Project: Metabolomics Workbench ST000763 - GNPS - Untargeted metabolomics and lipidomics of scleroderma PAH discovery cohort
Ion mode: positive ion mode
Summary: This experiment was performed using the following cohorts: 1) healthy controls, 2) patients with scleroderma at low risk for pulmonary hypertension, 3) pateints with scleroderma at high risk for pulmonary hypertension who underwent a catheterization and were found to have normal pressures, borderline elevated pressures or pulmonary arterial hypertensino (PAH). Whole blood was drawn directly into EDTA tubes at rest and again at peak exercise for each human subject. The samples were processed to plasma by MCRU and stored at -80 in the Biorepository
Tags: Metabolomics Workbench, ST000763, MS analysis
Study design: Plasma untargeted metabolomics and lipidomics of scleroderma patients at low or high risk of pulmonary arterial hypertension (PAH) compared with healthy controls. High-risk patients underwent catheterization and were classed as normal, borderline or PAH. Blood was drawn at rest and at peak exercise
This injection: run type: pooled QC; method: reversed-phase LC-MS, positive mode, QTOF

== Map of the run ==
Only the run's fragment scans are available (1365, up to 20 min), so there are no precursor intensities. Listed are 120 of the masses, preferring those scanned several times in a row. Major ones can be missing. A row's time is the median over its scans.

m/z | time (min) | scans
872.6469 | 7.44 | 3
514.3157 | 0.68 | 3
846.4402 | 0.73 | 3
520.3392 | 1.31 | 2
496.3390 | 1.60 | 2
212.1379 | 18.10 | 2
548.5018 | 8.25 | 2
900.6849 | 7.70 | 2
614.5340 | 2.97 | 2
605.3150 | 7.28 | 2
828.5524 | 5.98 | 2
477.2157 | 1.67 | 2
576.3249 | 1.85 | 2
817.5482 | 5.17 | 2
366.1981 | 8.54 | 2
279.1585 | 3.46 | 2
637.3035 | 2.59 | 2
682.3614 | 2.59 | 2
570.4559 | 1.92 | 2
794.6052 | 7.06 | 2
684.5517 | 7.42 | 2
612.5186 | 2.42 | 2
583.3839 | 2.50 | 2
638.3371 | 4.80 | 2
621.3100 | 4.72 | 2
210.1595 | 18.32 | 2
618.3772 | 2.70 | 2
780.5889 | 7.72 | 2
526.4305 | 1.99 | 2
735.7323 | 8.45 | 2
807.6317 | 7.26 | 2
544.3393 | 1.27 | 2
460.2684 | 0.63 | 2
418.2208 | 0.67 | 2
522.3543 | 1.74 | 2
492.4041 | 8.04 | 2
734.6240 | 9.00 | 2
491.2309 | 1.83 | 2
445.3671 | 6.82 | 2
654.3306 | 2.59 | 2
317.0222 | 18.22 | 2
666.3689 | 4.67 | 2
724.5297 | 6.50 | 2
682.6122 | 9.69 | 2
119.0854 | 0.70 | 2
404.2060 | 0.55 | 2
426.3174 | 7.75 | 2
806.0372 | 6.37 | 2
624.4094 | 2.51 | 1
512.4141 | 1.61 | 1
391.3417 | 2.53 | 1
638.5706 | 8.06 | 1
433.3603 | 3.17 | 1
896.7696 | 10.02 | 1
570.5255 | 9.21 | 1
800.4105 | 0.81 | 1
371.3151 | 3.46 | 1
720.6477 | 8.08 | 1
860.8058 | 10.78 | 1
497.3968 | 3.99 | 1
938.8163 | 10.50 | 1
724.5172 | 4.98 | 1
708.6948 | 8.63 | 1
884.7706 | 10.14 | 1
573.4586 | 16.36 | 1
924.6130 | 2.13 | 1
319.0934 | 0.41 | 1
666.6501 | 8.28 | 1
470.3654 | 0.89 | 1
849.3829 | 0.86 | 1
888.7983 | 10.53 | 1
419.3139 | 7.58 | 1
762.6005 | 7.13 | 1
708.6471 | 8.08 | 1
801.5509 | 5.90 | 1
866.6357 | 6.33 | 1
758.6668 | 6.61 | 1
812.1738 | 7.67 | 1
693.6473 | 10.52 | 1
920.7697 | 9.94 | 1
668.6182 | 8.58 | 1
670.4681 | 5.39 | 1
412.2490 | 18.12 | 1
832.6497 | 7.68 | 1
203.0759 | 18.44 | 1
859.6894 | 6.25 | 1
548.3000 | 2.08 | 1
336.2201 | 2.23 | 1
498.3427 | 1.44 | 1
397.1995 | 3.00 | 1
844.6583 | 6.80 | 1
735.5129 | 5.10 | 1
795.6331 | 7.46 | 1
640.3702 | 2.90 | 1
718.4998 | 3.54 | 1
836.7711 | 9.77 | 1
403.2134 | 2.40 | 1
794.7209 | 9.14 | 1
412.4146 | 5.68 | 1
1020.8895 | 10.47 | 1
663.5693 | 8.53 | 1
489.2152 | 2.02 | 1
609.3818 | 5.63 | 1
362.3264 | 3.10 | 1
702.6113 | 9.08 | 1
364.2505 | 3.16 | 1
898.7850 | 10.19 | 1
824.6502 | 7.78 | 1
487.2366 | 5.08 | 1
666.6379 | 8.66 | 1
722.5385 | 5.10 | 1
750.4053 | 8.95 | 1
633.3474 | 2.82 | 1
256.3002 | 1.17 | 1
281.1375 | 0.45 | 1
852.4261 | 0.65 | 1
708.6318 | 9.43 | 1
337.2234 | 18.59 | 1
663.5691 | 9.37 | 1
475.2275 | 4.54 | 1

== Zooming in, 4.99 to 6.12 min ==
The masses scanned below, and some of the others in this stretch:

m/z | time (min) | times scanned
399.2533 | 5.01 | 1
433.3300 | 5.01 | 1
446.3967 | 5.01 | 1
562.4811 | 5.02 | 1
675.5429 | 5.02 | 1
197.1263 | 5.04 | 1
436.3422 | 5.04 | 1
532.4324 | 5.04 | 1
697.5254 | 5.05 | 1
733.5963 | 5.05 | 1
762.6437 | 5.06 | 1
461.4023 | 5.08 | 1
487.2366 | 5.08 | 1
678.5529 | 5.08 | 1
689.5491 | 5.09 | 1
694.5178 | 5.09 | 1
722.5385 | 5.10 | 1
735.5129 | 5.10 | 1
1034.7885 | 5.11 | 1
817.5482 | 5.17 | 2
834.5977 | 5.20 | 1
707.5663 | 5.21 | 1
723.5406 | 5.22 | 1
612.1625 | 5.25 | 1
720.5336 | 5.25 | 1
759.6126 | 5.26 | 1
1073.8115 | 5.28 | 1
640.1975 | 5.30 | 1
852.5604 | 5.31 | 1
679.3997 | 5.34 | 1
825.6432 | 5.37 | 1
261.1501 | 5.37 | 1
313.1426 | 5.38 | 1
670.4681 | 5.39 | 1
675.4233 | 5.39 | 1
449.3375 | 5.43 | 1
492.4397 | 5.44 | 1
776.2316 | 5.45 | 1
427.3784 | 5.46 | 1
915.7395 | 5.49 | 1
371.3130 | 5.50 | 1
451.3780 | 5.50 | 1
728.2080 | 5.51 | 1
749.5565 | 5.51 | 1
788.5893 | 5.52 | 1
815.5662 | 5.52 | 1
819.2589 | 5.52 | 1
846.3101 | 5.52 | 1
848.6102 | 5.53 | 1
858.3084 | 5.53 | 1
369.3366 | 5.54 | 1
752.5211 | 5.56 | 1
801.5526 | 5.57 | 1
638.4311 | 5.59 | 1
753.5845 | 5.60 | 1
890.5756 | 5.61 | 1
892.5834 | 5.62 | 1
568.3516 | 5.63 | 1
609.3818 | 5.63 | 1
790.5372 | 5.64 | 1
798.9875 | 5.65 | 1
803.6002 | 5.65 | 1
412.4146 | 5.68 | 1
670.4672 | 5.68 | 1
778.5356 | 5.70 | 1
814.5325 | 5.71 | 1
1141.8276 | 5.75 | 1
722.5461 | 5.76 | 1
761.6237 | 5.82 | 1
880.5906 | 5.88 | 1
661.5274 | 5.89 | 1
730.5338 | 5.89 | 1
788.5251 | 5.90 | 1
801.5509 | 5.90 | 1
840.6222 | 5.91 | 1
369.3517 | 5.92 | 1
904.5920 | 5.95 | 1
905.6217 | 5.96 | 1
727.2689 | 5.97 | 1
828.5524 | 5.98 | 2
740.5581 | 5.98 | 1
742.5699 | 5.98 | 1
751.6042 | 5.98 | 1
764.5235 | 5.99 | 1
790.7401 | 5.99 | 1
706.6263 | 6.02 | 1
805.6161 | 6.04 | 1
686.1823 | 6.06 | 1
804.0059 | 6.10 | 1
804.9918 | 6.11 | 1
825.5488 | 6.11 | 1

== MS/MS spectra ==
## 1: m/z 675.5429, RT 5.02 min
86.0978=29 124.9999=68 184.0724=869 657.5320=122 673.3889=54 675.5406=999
[M+H]+ of SM 32:1;O2, C37H75N2O6P (rule-based lipid annotation). Only the total of carbons and double bonds is known.
Annotated peaks:
  675.5406 C37H76N2O6P+ precursor
  657.5320 C37H74N2O5P+ (H2O lost)
  184.0724 C5H15NO4P+
  124.9999 C2H6O4P+

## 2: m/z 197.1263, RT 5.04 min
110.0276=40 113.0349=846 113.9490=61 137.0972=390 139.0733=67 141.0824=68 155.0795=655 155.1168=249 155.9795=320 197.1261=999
Neutral losses: C2H2O to 155.1168, C3H6 to 155.0795.

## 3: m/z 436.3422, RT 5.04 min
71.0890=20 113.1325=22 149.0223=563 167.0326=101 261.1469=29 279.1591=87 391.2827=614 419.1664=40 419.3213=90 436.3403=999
The ion is C26H46NO4+. This scan alone may not settle the call.

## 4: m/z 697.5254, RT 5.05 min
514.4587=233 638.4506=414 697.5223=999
Elutes with scan 1, and together they fit one molecule, C37H75N2O6P, as [M+H]+ there and [M+Na]+ here. Lipid SM 32:1;O2 (C37H75N2O6P, [M+Na]+); chains and positions are not fixed.
Annotated peaks:
  697.5223 C37H75N2NaO6P+ precursor
  638.4506 C34H66NNaO6P+ (C3H9N lost)
  514.4587 C32H61NNaO2+

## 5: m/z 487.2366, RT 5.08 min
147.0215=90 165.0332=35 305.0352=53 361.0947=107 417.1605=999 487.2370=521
C24H41O6P2+; most likely C24H40O6P2 as [M+H]+. No structure assigned.
Annotated peaks:
  487.2370 C24H41O6P2+ precursor
  417.1605 C19H31O6P2+ (C5H10 lost)
  361.0947 C15H23O6P2+
  305.0352 C11H15O6P2+
  147.0215 C5H8O3P+
Structure candidates for C24H40O6P2 [M+H]+, most likely first:
  CC(C)(C)COP1OCC2(CO1)COP(Oc1ccc(C(C)(C)C)cc1C(C)(C)C)OC2 (in silico) 0.20
  other 0.80

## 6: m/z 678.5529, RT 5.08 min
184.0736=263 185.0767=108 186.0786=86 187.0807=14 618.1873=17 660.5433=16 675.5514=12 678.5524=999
Ranked ion formulas (unconfirmed): C36H77N3O6P+, score 0.61. If right, neutral C36H76N3O6P, [M+H]+. Assuming C36H77N3O6P+: fragment formulas: 660.5433 C36H75N3O5P+, 184.0736 C5H15NO4P+.

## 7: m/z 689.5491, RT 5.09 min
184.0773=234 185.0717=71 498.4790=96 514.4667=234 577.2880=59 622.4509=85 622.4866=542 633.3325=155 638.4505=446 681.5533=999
Ion formula probably C38H76N2O6P+. What was isolated is the M+2 isotope of that ion.

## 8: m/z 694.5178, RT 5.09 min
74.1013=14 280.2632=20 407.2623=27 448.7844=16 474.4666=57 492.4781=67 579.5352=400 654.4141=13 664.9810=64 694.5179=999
Ranked ion formulas (unconfirmed): C39H72N3O5S+, score 0.17.

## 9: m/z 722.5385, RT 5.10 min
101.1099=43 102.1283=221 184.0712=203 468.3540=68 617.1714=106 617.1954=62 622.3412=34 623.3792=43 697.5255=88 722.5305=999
By mass alone: 102.1283 C6H16N+.

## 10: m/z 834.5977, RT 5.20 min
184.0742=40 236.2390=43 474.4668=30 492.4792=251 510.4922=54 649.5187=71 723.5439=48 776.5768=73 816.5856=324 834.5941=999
C44H84NO13+; most likely C44H83NO13 as [M+H]+. No structure assigned. Class: Sphingolipids.
Annotated peaks:
  834.5941 C44H84NO13+ precursor
  816.5856 C44H82NO12+ (H2O lost)
  723.5439 C42H75O9+
  492.4792 C32H62NO2+
  474.4668 C32H60NO+

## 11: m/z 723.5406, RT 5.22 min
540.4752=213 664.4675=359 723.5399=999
Tentatively the lipid SM 34:2;O2 (C39H77N2O6P, [M+Na]+).
Annotated peaks:
  723.5399 C39H77N2NaO6P+ precursor
  664.4675 C36H68NNaO6P+ (C3H9N lost)

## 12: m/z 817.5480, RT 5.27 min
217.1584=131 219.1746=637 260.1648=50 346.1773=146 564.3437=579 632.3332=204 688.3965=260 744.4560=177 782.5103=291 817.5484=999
C48H73N4O7+; most likely C48H69N3O7 as [M+NH4]+. No structure assigned. Class: Benzene and substituted derivatives.
Annotated peaks:
  817.5484 C48H73N4O7+ precursor
  782.5103 C48H68N3O6+ (H2O + NH3 lost)
  744.4560 C44H62N3O7+ (C4H11N lost)
  688.3965 C40H54N3O7+
  632.3332 C36H46N3O7+
  564.3437 C33H46N3O5+
  346.1773 C18H24N3O4+
  260.1648 C16H22NO2+
  219.1746 C15H23O+
  217.1584 C15H21O+
Structure candidates for C48H69N3O7 [M+NH4]+, most likely first:
  CC(C)(C)c1cc(Cn2c(=O)n(Cc3cc(C(C)(C)C)c(O)c(C(C)(C)C)c3)c(=O)n(C(O)c3cc(C(C)(C)C)c(O)c(C(C)(C)C)c3)c2=O)cc(C(C)(C)C)c1O (in silico) 0.12
  CC(C)(C)c1cc(Cn2c(=O)n(Cc3cc(C(C)(C)C)c(O)c(C(C)(C)C)c3)c(=O)n(Cc3cc(C(C)(C)C)c(O)c(C(C)(C)CO)c3)c2=O)cc(C(C)(C)C)c1O (in silico) 0.04
  other 0.84

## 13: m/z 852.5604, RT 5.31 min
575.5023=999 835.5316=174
C43H83NO13P+; most likely C43H79O13P as [M+NH4]+. No structure assigned. Class: Glycerophospholipids.
Annotated peaks:
  835.5316 C43H80O13P+ (NH3 lost)
  575.5023 C37H67O4+

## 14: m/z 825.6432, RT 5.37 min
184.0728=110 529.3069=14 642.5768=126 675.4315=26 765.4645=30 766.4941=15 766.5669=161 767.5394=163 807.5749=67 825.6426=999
Ion formula probably C45H91N2NaO7P+. This ion alone may not settle the call.

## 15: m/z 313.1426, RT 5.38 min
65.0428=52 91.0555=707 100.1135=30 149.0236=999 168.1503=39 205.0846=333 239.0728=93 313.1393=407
The ion is C19H21O4+. This scan alone may not settle the call.

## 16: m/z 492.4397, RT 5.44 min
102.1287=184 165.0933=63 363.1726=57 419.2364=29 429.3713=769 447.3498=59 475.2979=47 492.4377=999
Ranked ion formulas (unconfirmed): C31H58NO3+, score 0.21.

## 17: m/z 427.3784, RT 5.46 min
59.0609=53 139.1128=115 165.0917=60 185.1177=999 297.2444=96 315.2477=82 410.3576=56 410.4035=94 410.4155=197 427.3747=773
By mass alone: 165.0917 C10H13O2+, 59.0609 C2H7N2+. Ranked ion formulas (unconfirmed): C26H51O4+, score 0.14.

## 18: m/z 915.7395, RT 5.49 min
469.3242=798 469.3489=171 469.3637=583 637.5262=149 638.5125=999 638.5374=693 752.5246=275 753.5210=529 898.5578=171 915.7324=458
Ion formula probably C58H100NaO6+. This scan alone may not settle the call.

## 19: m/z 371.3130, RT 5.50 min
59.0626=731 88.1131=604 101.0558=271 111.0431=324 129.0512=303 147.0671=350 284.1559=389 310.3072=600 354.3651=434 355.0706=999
Ion formula probably C22H43O4+. This scan alone may not settle the call.

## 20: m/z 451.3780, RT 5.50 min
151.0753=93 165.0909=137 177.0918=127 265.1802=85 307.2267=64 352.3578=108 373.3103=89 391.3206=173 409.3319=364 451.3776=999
Ion formula probably C28H51O4+. This scan alone may not settle the call.
Annotated peaks:
  451.3776 C28H51O4+ precursor
  409.3319 C25H45O4+ (C3H6 lost)
  391.3206 C25H43O3+ (C3H8O lost)
  373.3103 C25H41O2+
  307.2267 C19H31O3+
  265.1802 C16H25O3+
  177.0918 C11H13O2+
  165.0909 C10H13O2+
  151.0753 C9H11O2+

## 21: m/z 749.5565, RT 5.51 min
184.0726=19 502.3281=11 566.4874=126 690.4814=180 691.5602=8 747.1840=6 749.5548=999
C41H79N2NaO6P+; most likely C41H79N2O6P as [M+Na]+. No structure assigned. Class: Sphingolipids.
Annotated peaks:
  749.5548 C41H79N2NaO6P+ precursor
  690.4814 C38H70NNaO6P+ (C3H9N lost)

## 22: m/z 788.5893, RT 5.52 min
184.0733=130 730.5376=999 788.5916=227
Ion formula probably C42H83N3O8P+.
Annotated peaks:
  788.5916 C42H83N3O8P+ precursor
  730.5376 C40H77NO8P+ (C2H6N2 lost)
  184.0733 C5H15NO4P+
Structure candidates for C42H82N3O8P [M+H]+, most likely first:
  CCCCCCCCCCCCCCCC(=O)OCC(COP(=O)([O-])OCC[N+](C)(C)C)OC(=O)CCCCCCCCCCCCC1(CCCC)N=N1 0.14
  CCCCCCCCCCCCCCCCCC(=O)OCC(COP(=O)([O-])OCC[N+](C)(C)C)OC(=O)CCCCCCCCCCC1(CCCC)N=N1 0.05
  CCCCCCCCCCCCCCCCCC(=O)OCC(COP(=O)([O-])OCC[N+](C)(C)C)OC(=O)CCCCC1(CCCCCCCCCC)N=N1 0.03
  other 0.78

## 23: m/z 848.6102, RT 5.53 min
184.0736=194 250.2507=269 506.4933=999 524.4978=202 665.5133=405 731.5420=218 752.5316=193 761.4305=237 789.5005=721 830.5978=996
Ion formula probably C45H86NO13+. This scan alone may not settle the call.

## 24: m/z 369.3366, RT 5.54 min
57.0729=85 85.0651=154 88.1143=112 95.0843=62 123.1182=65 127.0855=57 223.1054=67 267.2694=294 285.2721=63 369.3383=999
Ion formula probably C23H45O3+. This scan alone may not settle the call.

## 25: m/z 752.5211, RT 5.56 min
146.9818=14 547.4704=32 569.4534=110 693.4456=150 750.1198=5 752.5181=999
C40H76NNaO8P+; most likely C40H76NO8P as [M+Na]+. No structure assigned. Class: Glycerophospholipids.
Annotated peaks:
  752.5181 C40H76NNaO8P+ precursor
  693.4456 C37H67NaO8P+ (C3H9N lost)
  146.9818 C2H5NaO4P+

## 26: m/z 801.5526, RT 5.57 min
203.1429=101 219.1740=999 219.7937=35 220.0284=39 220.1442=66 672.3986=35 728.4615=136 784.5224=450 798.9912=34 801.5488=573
[M+NH4]+ of C48H69N3O6; best candidate, uncertain: Irganox 3114, CC(C)(C)c1cc(Cn2c(=O)n(Cc3cc(C(C)(C)C)c(O)c(C(C)(C)C)c3)c(=O)n(Cc3cc(C(C)(C)C)c(O)c(C(C)(C)C)c3)c2=O)cc(C(C)(C)C)c1O. Class: Benzene and substituted derivatives.
Annotated peaks:
  801.5488 C48H73N4O6+ precursor
  784.5224 C48H70N3O6+ (NH3 lost)
  728.4615 C44H62N3O6+ (C4H11N lost)
  220.1442 C12H18N3O+
  219.1740 C15H23O+
  203.1429 C14H19O+
Structure candidates for C48H69N3O6 [M+NH4]+, most likely first:
  Irganox 3114, CC(C)(C)c1cc(Cn2c(=O)n(Cc3cc(C(C)(C)C)c(O)c(C(C)(C)C)c3)c(=O)n(Cc3cc(C(C)(C)C)c(O)c(C(C)(C)C)c3)c2=O)cc(C(C)(C)C)c1O 0.66
  other 0.34

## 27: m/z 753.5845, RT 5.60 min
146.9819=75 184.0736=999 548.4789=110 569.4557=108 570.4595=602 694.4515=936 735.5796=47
Ion formula probably C43H82N2O6P+. This scan alone may not settle the call.

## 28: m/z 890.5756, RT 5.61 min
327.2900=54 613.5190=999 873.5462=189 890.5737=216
Fragments are those of a phosphatidylinositol. Mass fits PI 37:4, C46H81O13P, as [M+NH4]+.
Annotated peaks:
  890.5737 C46H85NO13P+ precursor
  873.5462 C46H82O13P+ (NH3 lost)
  613.5190 C40H69O4+
  327.2900 C20H39O3+

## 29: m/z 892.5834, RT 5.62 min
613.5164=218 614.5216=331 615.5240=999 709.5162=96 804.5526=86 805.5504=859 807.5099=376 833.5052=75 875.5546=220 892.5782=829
Ion formula probably C46H85NO13P+. What was isolated is the M+2 isotope of that ion.

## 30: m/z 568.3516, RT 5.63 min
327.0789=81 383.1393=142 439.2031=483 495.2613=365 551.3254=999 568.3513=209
Neutral losses: NH3 to 551.3254. Ranked ion formulas (unconfirmed): C27H56NO7P2+, score 0.48.

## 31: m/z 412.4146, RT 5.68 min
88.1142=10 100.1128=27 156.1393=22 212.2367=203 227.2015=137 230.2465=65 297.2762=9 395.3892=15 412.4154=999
C26H54NO2+; most likely C26H53NO2 as [M+H]+. No structure assigned. Class: Fatty Acyls.
Annotated peaks:
  412.4154 C26H54NO2+ precursor
  395.3892 C26H51O2+ (NH3 lost)
  227.2015 C14H27O2+
  212.2367 C14H30N+
  156.1393 C9H18NO+
  100.1128 C6H14N+
Structure candidates for C26H53NO2 [M+H]+, most likely first:
  CCCCCCCCCCCCNCCOC(=O)CCCCCCCCCCC (in silico) 0.14
  other 0.86

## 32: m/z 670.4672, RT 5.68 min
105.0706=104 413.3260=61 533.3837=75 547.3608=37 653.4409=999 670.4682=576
Ion formula probably C40H64NO7+.
Annotated peaks:
  670.4682 C40H64NO7+ precursor
  653.4409 C40H61O7+ (NH3 lost)
  533.3837 C32H53O6+
  413.3260 C24H45O5+
  105.0706 C8H9+

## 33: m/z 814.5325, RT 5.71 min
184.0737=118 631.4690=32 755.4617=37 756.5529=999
Ion formula probably C45H78NNaO8P+. This ion alone may not settle the call.

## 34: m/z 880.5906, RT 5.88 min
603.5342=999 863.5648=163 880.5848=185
C45H87NO13P+; most likely C45H83O13P as [M+NH4]+. No structure assigned. Class: Glycerophospholipids.
Annotated peaks:
  880.5848 C45H87NO13P+ precursor
  863.5648 C45H84O13P+ (NH3 lost)
  603.5342 C39H71O4+

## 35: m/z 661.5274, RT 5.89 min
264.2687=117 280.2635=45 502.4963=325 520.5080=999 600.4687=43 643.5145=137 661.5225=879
[M+H]+ of C36H73N2O6P. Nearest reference: PE-Cer 34:1;O2; the fit is partial. Class: ceramide phosphoethanolamine.
Annotated peaks:
  661.5225 C36H74N2O6P+ precursor
  520.5080 C34H66NO2+
  502.4963 C34H64NO+
  280.2635 C18H34NO+
  264.2687 C18H34N+

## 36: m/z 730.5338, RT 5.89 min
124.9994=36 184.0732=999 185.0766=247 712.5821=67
Lipid: PC 32:2 (C40H76NO8P, [M+H]+).
Annotated peaks:
  184.0732 C5H15NO4P+

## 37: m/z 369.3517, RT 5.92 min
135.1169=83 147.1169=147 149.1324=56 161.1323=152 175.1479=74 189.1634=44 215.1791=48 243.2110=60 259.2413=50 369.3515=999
The ion is C27H45+. Class: Steroids and steroid derivatives.
Annotated peaks:
  369.3515 C27H45+ precursor
  259.2413 C19H31+
  243.2110 C18H27+
  215.1791 C16H23+
  189.1634 C14H21+
  175.1479 C13H19+
  161.1323 C12H17+
  149.1324 C11H17+
  147.1169 C11H15+
  135.1169 C10H15+

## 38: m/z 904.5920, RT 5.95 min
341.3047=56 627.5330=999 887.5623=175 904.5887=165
C47H87NO13P+; most likely C47H83O13P as [M+NH4]+. No structure assigned. Class: Glycerophospholipids.
Annotated peaks:
  904.5887 C47H87NO13P+ precursor
  887.5623 C47H84O13P+ (NH3 lost)
  627.5330 C41H71O4+
  341.3047 C21H41O3+

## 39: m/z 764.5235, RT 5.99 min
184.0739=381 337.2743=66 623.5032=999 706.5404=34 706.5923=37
The ion is C43H75NO8P+. Class: Glycerophospholipids.
Annotated peaks:
  623.5032 C41H67O4+
  337.2743 C21H37O3+
  184.0739 C5H15NO4P+

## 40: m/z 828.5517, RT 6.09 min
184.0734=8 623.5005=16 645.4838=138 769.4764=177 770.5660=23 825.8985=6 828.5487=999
C46H80NNaO8P+; most likely C46H80NO8P as [M+Na]+. No structure assigned. Class: Glycerophospholipids.
Annotated peaks:
  828.5487 C46H80NNaO8P+ precursor
  769.4764 C43H71NaO8P+ (C3H9N lost)

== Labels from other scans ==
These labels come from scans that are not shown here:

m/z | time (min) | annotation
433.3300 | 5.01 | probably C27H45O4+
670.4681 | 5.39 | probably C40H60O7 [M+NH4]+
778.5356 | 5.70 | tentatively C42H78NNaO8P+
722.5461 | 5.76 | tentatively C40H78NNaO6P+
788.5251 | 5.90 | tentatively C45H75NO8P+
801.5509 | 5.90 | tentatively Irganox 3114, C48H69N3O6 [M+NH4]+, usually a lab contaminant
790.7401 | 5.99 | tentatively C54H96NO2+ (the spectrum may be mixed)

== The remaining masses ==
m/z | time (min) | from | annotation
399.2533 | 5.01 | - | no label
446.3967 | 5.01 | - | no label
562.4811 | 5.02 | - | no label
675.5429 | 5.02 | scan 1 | SM 32:1;O2, C37H75N2O6P [M+H]+
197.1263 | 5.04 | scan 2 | no label
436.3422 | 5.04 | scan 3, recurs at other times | probably C26H46NO4+ (perhaps background, or a peak's tail)
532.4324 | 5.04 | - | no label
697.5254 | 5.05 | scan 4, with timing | probably [M+Na]+ of the molecule that gives 675.5429 (SM 32:1;O2)
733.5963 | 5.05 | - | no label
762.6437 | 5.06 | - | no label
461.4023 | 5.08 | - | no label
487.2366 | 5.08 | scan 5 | probably C24H40O6P2 [M+H]+
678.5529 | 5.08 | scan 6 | no label
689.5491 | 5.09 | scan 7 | perhaps an isotope peak of C38H76N2O6P+
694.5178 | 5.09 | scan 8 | no label
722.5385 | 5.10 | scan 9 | no label
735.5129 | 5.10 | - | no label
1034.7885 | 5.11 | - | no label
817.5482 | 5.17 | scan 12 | probably C48H69N3O7 [M+NH4]+
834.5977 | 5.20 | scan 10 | probably C44H83NO13 [M+H]+
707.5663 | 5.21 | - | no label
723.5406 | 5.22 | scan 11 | tentatively SM 34:2;O2, C39H77N2O6P [M+Na]+
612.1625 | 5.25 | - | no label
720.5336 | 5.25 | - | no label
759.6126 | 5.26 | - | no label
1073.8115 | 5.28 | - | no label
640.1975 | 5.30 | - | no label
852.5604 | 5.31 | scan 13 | probably C43H79O13P [M+NH4]+
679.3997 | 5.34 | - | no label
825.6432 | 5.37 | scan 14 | tentatively C45H91N2NaO7P+
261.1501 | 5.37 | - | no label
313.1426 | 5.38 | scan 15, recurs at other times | probably C19H21O4+ (perhaps background, or a peak's tail)
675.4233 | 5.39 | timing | probably [M+Na]+ of the molecule that gives 670.4681 (C40H60O7)
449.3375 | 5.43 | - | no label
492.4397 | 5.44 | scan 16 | no label
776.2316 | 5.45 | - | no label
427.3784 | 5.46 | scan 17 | no label
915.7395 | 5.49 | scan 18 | tentatively C58H100NaO6+
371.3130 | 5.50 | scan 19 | tentatively C22H43O4+
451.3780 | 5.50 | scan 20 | tentatively C28H51O4+
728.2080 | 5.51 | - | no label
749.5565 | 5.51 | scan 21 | probably C41H79N2O6P [M+Na]+
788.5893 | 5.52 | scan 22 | tentatively C42H83N3O8P+
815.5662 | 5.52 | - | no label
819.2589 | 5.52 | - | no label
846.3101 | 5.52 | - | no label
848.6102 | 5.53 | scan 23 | tentatively C45H86NO13+
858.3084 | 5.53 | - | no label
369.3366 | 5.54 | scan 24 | tentatively C23H45O3+
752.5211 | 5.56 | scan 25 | probably C40H76NO8P [M+Na]+
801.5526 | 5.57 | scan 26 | tentatively Irganox 3114, C48H69N3O6 [M+NH4]+, usually a lab contaminant
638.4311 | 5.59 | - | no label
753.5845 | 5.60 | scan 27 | tentatively C43H82N2O6P+
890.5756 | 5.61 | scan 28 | PI 37:4, C46H81O13P [M+NH4]+
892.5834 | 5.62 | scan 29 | perhaps an isotope peak of C46H85NO13P+
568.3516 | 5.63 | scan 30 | no label
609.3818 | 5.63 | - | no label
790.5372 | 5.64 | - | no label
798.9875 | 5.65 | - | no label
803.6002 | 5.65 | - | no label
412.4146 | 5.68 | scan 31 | probably C26H53NO2 [M+H]+
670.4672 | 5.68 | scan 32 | tentatively C40H64NO7+
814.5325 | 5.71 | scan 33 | tentatively C45H78NNaO8P+
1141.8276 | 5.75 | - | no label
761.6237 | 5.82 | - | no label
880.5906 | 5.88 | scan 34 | probably C45H83O13P [M+NH4]+
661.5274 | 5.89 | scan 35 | tentatively PE-Cer 34:1;O2 or an isomer, C36H73N2O6P [M+H]+
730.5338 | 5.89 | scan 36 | PC 32:2, C40H76NO8P [M+H]+
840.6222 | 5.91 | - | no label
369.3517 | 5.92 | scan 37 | C27H45+
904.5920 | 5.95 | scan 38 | probably C47H83O13P [M+NH4]+
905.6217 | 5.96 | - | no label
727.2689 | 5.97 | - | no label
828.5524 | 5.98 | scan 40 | probably C46H80NO8P [M+Na]+
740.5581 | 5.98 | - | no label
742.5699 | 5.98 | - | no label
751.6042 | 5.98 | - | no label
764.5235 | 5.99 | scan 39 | C43H75NO8P+
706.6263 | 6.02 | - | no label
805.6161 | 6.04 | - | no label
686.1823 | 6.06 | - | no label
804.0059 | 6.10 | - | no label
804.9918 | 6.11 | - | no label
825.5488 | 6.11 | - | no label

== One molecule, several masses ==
- At 5.02 min, 2 masses probably come from one molecule, SM 32:1;O2 (C37H75N2O6P): 675.5429 [M+H]+ and 697.5254 [M+Na]+.
- At 5.39 min, 2 masses probably come from one molecule, C40H60O7: 670.4681 [M+NH4]+ and 675.4233 [M+Na]+.